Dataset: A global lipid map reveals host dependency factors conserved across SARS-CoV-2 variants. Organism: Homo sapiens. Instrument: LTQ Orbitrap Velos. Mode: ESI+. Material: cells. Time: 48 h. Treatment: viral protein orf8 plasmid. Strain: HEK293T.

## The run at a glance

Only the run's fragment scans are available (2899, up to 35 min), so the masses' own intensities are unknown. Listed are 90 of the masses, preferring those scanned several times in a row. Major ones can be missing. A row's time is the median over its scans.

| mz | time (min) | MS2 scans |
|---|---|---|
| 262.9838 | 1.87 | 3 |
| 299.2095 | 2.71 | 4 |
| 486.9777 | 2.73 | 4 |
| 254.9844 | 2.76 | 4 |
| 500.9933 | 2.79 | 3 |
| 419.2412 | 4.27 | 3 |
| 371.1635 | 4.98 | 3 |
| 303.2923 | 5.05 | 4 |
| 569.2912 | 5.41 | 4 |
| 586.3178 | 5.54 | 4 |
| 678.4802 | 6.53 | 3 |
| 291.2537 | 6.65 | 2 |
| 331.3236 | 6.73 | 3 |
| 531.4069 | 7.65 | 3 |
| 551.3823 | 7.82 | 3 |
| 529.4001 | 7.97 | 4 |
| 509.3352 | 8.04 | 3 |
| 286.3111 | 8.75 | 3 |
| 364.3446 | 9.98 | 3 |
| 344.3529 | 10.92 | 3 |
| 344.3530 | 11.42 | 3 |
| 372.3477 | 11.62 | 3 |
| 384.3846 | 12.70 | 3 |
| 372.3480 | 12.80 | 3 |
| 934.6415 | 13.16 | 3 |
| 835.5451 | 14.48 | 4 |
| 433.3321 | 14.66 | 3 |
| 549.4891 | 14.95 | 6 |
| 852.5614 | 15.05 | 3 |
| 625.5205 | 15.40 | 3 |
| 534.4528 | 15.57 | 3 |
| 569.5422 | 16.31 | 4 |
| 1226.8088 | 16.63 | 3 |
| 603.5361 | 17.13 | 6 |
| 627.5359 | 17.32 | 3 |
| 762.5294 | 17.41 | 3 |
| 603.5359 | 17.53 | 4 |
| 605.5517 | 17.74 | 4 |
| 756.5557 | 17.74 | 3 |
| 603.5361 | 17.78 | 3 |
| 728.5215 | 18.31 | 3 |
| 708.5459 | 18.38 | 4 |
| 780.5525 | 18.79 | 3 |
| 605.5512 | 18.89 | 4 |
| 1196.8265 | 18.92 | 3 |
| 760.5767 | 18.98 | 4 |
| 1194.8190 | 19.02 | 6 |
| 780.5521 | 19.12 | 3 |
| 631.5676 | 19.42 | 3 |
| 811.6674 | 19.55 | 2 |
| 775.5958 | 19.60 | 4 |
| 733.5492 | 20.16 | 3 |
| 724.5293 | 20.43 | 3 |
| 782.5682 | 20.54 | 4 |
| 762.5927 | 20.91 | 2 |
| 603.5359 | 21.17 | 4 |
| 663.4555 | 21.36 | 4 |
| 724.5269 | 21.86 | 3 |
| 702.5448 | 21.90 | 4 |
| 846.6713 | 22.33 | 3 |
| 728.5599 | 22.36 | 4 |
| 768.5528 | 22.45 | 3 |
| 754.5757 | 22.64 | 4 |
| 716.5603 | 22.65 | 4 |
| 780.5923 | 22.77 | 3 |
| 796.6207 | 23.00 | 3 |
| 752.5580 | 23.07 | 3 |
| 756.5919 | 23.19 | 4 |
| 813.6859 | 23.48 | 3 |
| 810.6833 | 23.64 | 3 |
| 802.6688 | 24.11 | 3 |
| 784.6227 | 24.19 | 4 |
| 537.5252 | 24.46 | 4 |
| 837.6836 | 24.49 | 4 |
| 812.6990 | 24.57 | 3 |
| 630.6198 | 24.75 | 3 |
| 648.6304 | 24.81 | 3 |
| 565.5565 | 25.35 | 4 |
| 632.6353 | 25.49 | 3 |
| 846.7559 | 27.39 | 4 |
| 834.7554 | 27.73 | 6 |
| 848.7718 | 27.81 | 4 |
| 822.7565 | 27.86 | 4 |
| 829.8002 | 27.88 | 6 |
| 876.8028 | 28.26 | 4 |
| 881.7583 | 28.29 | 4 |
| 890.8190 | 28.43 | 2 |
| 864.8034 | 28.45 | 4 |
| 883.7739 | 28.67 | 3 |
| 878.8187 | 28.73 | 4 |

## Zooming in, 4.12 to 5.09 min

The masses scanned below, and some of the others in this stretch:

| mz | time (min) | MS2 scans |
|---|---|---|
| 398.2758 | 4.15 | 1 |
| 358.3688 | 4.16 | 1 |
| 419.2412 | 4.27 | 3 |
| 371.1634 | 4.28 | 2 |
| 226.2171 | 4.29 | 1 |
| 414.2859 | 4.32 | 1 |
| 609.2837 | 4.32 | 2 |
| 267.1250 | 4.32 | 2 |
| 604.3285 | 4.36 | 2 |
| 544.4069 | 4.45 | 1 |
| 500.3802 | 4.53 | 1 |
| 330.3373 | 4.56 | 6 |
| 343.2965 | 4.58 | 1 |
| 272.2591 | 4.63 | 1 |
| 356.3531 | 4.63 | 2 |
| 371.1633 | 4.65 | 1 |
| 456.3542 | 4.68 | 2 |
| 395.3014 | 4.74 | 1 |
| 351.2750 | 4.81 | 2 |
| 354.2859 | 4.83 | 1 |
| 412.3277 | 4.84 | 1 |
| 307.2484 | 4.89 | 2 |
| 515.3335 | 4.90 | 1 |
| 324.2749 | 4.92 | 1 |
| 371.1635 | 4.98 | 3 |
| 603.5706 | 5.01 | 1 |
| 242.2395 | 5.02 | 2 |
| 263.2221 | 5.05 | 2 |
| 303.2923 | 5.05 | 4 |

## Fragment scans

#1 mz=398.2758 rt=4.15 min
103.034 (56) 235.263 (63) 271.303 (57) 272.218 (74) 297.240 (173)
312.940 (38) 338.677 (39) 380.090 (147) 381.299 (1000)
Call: Tentative composition C18H40NO8+. A better scan would help confirm this. Much of the strong signal is not assigned to this ion.

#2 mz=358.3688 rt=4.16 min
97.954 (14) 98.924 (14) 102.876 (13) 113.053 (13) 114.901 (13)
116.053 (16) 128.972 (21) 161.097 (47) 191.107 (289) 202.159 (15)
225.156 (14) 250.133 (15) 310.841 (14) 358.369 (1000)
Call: Tentative composition C22H48NO2+.

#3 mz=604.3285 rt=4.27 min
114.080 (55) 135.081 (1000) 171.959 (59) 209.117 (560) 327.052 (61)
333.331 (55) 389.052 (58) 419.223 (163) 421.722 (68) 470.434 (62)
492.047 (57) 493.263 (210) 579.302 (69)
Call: The ion is C36H46NO7+. Estimated probability 0.98.
Annotated peaks: m/z 135.081 C9H11O+; m/z 209.117 C12H17O3+; m/z 419.223 C27H31O4+; m/z 493.263 C33H35NO3+•

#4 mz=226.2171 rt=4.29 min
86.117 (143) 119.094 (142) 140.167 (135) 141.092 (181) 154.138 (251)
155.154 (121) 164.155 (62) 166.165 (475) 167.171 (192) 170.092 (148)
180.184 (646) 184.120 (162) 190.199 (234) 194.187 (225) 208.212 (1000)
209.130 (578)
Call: Tentative composition C14H28NO+. This ion alone may not settle the call. Much of the strong signal is not assigned to this ion.

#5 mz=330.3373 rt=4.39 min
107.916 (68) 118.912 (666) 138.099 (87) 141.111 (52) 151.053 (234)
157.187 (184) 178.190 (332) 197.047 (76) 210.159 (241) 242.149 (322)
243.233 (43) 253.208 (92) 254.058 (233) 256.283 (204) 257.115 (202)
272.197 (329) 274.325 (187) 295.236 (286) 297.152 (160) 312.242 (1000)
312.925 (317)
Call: Tentative composition C20H44NO2+. Much of the strong signal is not assigned to this ion.

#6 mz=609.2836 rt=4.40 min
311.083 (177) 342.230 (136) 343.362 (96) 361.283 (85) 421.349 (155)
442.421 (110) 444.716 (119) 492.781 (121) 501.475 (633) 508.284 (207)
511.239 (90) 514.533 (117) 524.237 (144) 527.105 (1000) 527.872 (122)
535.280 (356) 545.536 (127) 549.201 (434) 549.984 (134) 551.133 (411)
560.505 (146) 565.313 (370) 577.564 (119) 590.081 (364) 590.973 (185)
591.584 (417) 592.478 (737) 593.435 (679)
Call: The ion is C36H42NaO7+. This ion alone may not settle the call. Much of the strong signal is not assigned to this ion.

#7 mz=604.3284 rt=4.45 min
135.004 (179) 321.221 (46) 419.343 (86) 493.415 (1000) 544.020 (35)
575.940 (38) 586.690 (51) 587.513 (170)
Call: The ion is C36H46NO7+. A better scan would help confirm this. Much of the strong signal is not assigned to this ion.

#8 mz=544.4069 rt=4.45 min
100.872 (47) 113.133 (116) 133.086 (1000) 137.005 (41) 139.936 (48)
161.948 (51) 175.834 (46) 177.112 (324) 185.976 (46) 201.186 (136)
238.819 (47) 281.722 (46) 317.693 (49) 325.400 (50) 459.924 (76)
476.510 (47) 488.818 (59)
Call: Tentative composition C26H58NO10+. This ion alone may not settle the call. Estimated probability 0.61.
Annotated peaks: m/z 113.133 C8H17+; m/z 133.086 C6H13O3+; m/z 177.112 C8H17O4+; m/z 201.186 C12H25O2+

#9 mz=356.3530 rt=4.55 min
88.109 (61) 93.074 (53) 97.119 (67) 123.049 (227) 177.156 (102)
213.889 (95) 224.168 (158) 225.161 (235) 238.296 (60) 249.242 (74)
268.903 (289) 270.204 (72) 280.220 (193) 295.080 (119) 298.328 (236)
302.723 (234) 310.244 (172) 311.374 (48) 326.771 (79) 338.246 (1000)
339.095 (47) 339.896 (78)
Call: The ion is C22H46NO2+. Much of the strong signal is not assigned to this ion.

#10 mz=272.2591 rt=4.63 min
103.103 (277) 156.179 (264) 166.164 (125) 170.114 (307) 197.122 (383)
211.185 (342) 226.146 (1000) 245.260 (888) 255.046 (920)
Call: The ion is C16H34NO2+. Much of the strong signal is not assigned to this ion.

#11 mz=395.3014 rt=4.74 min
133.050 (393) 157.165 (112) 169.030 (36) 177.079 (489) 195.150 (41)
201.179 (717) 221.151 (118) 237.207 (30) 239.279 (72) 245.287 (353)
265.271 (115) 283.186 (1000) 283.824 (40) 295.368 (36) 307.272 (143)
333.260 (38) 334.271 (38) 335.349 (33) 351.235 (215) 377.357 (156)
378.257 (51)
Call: Tentative composition C20H43O7+. A better scan would help confirm this. Much of the strong signal is not assigned to this ion.

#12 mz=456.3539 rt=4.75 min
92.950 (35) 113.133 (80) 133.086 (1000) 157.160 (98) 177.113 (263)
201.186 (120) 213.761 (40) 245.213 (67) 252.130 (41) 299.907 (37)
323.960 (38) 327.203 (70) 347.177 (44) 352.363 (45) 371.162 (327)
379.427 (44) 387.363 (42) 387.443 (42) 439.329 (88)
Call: Likely formula C22H46O8 ([M+NH4]+, ion C22H50NO8+). Estimated probability 0.95.
Annotated peaks: m/z 113.133 C8H17+; m/z 133.086 C6H13O3+; m/z 157.160 C10H21O+; m/z 177.113 C8H17O4+; m/z 201.186 C12H25O2+; m/z 439.329 C22H47O8+ loss of NH3

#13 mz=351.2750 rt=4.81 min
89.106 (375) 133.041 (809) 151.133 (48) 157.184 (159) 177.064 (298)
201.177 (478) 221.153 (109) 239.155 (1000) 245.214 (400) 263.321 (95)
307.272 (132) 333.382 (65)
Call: The ion is C18H39O6+. A better scan would help confirm this. Much of the strong signal is not assigned to this ion.

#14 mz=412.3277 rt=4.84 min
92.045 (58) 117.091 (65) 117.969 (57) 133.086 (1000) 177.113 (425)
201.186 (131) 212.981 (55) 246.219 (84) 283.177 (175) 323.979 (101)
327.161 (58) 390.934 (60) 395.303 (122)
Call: Tentatively CCCCCCCCOCCOCCOCCOCCOCCOCCO (C20H42O7, [M+NH4]+). Estimated probability 0.52. Likely class: Organooxygen compounds.
Annotated peaks: m/z 117.091 C6H13O2+; m/z 133.086 C6H13O3+; m/z 177.113 C8H17O4+; m/z 201.186 C12H25O2+; m/z 283.177 C12H27O7+
Ranked candidates for C20H42O7 [M+NH4]+: 0.52 CCCCCCCCOCCOCCOCCOCCOCCOCCO; 0.48 other

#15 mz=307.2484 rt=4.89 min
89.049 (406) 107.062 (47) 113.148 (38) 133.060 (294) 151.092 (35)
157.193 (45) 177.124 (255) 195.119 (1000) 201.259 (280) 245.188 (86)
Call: Tentative composition C16H35O5+. Much of the strong signal is not assigned to this ion.

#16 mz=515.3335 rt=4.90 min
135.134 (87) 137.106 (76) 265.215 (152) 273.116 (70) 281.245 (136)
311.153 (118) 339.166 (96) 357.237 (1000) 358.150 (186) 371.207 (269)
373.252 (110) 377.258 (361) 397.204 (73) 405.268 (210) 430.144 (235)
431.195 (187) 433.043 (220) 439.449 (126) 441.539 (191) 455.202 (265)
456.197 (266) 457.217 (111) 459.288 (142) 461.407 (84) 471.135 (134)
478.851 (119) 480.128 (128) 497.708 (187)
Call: Tentative composition C26H47N2O8+. This ion alone may not settle the call. Much of the strong signal is not assigned to this ion.

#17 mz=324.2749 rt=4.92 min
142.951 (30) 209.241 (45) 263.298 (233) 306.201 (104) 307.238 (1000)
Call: Tentative composition C16H38NO5+. This ion alone may not settle the call.

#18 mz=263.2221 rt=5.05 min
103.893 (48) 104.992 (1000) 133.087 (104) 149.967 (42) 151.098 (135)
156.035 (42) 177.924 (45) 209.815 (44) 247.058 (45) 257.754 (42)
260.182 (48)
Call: The ion is C14H31O4+. A better scan would help confirm this. Much of the strong signal is not assigned to this ion.

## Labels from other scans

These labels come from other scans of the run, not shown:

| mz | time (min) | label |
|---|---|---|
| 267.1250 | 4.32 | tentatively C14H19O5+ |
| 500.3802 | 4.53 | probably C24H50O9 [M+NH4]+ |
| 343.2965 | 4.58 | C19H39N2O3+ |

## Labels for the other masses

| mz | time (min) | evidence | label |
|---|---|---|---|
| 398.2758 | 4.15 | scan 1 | tentatively C18H40NO8+ (the spectrum may be mixed) |
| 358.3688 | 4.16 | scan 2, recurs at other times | tentatively C22H48NO2+ (perhaps background, or a peak's tail) |
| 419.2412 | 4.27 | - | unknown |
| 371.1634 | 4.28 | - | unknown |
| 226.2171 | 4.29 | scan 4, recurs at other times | tentatively C14H28NO+ (the spectrum may be mixed) (perhaps background, or a peak's tail) |
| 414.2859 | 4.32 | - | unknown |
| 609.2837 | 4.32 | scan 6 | probably C36H42NaO7+ (the spectrum may be mixed) |
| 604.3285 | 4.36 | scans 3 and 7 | C36H46NO7+ |
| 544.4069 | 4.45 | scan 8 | tentatively C26H58NO10+ |
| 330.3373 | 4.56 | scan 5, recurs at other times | tentatively C20H44NO2+ (the spectrum may be mixed) (perhaps background, or a peak's tail) |
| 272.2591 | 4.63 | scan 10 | probably C16H34NO2+ (the spectrum may be mixed) |
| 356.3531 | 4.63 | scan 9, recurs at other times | probably C22H46NO2+ (the spectrum may be mixed) (perhaps background, or a peak's tail) |
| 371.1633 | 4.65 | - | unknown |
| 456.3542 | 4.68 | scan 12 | probably C22H46O8 [M+NH4]+ |
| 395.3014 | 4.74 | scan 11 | tentatively C20H43O7+ (the spectrum may be mixed) |
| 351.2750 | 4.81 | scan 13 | probably C18H39O6+ (the spectrum may be mixed) |
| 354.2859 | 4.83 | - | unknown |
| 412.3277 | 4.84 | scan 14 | tentatively CCCCCCCCOCCOCCOCCOCCOCCOCCO, C20H42O7 [M+NH4]+, usually a lab contaminant |
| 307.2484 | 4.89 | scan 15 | tentatively C16H35O5+ (the spectrum may be mixed) |
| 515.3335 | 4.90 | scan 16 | tentatively C26H47N2O8+ (the spectrum may be mixed) |
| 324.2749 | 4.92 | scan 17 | tentatively C16H38NO5+ |
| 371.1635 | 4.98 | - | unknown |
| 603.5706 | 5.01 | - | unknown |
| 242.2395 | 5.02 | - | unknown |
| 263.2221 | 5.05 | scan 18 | probably C14H31O4+ (the spectrum may be mixed) |
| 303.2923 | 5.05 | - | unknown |